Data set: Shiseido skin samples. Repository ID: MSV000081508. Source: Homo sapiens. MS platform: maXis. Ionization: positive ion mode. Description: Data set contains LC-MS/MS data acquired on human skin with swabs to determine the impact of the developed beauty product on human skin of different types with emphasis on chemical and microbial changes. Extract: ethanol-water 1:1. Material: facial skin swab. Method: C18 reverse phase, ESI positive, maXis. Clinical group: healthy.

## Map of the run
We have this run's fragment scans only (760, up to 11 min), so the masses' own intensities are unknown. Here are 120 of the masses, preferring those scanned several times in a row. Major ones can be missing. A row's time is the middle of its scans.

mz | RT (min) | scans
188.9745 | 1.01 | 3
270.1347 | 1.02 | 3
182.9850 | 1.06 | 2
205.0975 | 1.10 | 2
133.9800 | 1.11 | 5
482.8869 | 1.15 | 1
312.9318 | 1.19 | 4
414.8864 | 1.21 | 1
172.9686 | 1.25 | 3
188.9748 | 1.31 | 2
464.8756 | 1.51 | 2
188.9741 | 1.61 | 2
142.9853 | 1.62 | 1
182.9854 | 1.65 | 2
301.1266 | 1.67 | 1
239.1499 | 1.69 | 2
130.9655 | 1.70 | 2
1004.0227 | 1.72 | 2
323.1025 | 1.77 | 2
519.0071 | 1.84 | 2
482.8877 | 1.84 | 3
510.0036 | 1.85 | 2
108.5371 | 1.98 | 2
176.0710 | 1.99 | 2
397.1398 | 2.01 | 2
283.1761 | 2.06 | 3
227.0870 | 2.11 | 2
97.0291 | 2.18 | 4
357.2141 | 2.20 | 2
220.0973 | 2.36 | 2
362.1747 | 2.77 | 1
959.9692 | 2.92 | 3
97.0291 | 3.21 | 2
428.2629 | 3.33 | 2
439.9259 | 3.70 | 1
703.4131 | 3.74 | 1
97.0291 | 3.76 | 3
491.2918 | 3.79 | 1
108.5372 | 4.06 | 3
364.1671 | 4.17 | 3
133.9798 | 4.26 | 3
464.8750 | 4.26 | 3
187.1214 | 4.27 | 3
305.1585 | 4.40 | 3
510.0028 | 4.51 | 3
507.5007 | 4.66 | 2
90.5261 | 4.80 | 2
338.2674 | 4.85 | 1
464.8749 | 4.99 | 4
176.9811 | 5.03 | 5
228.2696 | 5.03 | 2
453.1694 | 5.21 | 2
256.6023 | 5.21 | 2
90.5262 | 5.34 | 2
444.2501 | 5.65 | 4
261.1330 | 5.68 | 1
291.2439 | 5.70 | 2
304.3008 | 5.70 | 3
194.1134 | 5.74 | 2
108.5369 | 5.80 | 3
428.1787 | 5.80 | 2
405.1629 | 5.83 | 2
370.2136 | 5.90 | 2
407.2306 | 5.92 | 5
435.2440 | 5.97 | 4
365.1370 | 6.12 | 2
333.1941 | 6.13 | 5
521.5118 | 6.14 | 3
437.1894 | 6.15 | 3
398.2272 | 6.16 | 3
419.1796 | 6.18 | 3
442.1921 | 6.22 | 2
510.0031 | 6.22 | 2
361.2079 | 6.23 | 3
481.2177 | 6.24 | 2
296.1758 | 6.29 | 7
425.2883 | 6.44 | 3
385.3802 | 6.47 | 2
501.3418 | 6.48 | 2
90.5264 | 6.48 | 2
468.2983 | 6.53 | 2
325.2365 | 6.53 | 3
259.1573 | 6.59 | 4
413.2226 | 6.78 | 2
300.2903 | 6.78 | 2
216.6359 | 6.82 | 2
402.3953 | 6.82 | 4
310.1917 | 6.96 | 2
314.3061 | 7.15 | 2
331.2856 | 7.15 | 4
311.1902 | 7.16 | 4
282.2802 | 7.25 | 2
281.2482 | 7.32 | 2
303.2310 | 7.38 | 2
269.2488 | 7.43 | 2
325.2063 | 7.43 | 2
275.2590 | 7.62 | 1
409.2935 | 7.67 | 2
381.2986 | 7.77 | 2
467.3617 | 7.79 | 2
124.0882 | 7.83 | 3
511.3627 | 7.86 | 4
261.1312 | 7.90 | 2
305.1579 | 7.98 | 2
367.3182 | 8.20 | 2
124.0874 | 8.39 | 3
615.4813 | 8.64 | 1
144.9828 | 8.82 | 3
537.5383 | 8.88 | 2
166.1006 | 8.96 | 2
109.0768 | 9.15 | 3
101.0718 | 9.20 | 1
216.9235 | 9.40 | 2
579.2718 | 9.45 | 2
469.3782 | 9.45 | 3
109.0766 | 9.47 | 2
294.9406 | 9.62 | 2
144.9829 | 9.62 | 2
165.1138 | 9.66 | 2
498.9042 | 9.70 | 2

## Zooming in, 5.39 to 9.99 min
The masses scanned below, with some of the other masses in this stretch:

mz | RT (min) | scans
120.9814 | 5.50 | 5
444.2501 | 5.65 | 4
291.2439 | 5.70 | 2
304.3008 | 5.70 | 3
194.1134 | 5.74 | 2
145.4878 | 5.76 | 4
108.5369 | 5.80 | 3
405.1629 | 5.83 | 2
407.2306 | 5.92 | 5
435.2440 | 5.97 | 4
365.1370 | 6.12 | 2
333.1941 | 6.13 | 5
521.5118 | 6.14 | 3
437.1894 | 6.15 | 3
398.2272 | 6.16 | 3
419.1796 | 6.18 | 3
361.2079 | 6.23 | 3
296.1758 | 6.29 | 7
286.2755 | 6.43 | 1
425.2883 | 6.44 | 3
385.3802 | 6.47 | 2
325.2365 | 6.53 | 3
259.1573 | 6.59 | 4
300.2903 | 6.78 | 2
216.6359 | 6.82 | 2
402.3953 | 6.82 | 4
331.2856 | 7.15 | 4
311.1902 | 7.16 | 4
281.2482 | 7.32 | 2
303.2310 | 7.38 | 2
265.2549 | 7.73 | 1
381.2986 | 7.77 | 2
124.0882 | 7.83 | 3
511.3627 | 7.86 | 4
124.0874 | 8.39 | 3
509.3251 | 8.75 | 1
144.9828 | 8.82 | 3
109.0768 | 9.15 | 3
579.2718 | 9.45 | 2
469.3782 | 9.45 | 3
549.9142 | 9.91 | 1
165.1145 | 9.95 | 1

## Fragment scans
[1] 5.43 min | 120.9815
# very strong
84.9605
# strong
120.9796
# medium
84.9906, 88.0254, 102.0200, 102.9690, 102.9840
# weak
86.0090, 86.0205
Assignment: Reads as inorganic or metal-containing ion. Confidence 0.80.

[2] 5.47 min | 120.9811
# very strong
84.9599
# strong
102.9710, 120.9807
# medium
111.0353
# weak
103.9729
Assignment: Reads as inorganic or metal-containing ion. A better scan would help confirm this. Confidence 0.78.

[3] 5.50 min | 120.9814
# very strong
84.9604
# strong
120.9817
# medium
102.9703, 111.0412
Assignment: Reads as inorganic or metal-containing ion. A better scan would help confirm this. Confidence 0.78.

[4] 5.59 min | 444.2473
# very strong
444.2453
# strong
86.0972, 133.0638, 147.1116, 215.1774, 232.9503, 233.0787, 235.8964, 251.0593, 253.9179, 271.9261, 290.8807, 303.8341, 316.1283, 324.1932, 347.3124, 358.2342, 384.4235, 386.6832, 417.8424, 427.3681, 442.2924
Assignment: Unknown.

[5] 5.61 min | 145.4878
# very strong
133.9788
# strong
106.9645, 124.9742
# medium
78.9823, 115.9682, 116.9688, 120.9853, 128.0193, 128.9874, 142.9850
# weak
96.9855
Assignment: Reads as inorganic or metal-containing ion. Confidence 0.80.

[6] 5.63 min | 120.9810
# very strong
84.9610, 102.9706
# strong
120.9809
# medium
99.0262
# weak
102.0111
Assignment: Reads as calcium adduct ion (CaCH5O4+). A better scan would help confirm this. Confidence 0.80.

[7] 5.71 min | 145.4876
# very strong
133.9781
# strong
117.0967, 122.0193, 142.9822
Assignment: Reads as inorganic or metal-containing ion. A better scan would help confirm this. Confidence 0.76.

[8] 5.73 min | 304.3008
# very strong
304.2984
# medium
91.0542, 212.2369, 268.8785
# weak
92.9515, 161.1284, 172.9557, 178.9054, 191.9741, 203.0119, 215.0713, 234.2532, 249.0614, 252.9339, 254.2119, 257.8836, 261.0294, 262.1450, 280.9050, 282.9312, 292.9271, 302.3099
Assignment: Ion formula C21H38N+; adduct and structure open.

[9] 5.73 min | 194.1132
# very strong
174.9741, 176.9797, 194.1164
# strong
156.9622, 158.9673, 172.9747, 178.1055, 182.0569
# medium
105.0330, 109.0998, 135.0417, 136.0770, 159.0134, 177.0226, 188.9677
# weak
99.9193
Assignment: Reads as inorganic or metal-containing ion. Confidence 0.80.

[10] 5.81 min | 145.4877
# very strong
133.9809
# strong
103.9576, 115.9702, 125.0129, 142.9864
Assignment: Reads as inorganic or metal-containing ion. A better scan would help confirm this. Confidence 0.73.

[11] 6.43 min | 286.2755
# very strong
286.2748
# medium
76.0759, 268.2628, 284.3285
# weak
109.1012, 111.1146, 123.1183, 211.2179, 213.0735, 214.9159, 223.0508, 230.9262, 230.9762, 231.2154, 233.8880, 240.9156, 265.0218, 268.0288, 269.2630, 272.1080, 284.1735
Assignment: Ion C17H36NO2+, likely [M+H]+ of C17H35NO2; structure open. Confidence 0.95. Likely class: Fatty Acyls.
Annotated peaks:
  76.0759 C3H10NO+
  109.1012 C8H13+
  123.1183 C9H15+
  268.2628 C17H34NO+ (loss of H2O)
  286.2748 C17H36NO2+ (precursor)
Ranked candidates for C17H35NO2 [M+H]+:
  N-(2-hydroxypropyl)tetradecanamide, CCCCCCCCCCCCCC(=O)NCC(C)O, p=0.46
  none of these, p=0.54

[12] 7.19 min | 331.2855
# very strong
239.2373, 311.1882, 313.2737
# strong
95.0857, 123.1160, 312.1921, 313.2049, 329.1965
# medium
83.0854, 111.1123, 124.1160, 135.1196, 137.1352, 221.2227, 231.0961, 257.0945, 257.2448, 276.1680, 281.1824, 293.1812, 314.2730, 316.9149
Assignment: Ion formula C19H39O4+; adduct and structure open. Confidence 0.98.
Annotated peaks:
  83.0854 C6H11+
  95.0857 C7H11+
  123.1160 C9H15+
  239.2373 C16H31O+ (loss of C3H8O3)
  257.2448 C16H33O2+ (loss of C3H6O2)
  313.2737 C19H37O3+ (loss of H2O)

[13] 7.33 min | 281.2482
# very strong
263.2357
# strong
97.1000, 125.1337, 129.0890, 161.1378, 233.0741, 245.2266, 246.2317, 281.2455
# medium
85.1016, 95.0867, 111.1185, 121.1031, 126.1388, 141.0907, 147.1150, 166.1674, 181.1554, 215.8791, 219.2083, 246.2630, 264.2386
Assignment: Ion formula C18H33O2+; adduct and structure open. Confidence 0.99.
Annotated peaks:
  85.1016 C6H13+ (loss of C12H20O2)
  95.0867 C7H11+ (loss of C11H22O2)
  97.1000 C7H13+ (loss of C11H20O2)
  111.1185 C8H15+ (loss of C10H18O2)
  121.1031 C9H13+ (loss of C9H20O2)
  125.1337 C9H17+ (loss of C9H16O2)
  141.0907 C8H13O2+ (loss of C10H20)
  245.2266 C18H29+ (loss of 2 H2O)
  263.2357 C18H31O+ (loss of H2O)
  281.2455 C18H33O2+ (precursor)

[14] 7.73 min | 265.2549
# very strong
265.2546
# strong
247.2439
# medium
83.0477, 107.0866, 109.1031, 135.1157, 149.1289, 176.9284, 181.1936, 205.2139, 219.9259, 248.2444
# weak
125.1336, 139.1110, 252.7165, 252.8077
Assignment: Ion formula probably C18H33O+. A better scan would help confirm this. Confidence 0.85.
Annotated peaks:
  83.0477 C5H7O+ (loss of C13H26)
  107.0866 C8H11+ (loss of C10H22O)
  109.1031 C8H13+ (loss of C10H20O)
  125.1336 C9H17+ (loss of C9H16O)
  135.1157 C10H15+ (loss of C8H18O)
  139.1110 C9H15O+ (loss of C9H18)
  181.1936 C13H25+ (loss of C5H8O)
  247.2439 C18H31+ (loss of H2O)
  265.2546 C18H33O+ (precursor)

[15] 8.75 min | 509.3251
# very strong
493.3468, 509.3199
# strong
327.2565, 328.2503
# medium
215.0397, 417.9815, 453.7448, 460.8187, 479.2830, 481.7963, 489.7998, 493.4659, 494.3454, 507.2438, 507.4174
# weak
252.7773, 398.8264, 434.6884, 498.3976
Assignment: Ion formula probably C27H50KO6+. Another ion of the same compound would help confirm this.

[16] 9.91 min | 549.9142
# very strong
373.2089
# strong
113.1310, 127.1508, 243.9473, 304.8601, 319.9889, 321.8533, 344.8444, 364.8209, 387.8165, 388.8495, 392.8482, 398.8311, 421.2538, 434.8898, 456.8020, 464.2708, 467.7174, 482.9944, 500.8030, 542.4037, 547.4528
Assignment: Not annotated.

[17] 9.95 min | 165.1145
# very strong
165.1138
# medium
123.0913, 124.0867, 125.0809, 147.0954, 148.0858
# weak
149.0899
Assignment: Ion formula probably C8H13N4+. Confidence 0.76.
Annotated peaks:
  123.0913 C7H11N2+ (loss of CH2N2)
  124.0867 C6H10N3+ (loss of C2H3N)
  125.0809 C5H9N4+ (loss of C3H4)
  148.0858 C8H10N3+ (loss of NH3)
  165.1138 C8H13N4+ (precursor)

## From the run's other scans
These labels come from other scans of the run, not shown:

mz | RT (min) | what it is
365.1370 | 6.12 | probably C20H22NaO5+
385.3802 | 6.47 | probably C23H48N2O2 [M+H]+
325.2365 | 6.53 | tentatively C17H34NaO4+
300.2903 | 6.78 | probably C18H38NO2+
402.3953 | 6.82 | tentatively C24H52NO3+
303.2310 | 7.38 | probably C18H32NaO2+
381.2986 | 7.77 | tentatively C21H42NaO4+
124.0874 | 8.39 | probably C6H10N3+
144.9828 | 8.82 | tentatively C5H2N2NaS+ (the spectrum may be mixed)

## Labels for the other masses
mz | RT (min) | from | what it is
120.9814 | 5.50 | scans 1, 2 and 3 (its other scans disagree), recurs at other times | probably an inorganic or metal-containing ion (perhaps background, or a peak's tail)
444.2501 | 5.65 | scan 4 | unlabelled
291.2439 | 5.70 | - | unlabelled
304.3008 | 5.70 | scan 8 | probably C21H38N+
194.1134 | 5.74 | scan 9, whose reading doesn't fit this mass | unlabelled
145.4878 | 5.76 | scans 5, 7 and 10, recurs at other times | probably an inorganic or metal-containing ion (perhaps background, or a peak's tail)
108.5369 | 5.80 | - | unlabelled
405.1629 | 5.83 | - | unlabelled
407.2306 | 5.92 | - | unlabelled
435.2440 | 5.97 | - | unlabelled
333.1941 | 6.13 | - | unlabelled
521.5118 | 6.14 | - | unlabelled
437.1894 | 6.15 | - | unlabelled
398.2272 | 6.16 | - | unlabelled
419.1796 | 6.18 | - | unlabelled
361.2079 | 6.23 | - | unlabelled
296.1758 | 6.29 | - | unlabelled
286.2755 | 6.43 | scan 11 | probably C17H35NO2 [M+H]+
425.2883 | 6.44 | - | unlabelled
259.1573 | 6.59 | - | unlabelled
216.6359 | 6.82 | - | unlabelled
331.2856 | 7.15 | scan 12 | C19H39O4+
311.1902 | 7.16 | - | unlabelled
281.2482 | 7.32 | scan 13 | C18H33O2+
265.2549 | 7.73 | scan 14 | tentatively C18H33O+
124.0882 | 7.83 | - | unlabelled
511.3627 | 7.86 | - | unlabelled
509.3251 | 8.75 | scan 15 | tentatively C27H50KO6+
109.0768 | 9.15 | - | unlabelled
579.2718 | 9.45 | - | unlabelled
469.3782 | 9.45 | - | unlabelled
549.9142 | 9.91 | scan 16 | unlabelled
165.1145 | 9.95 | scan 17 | tentatively C8H13N4+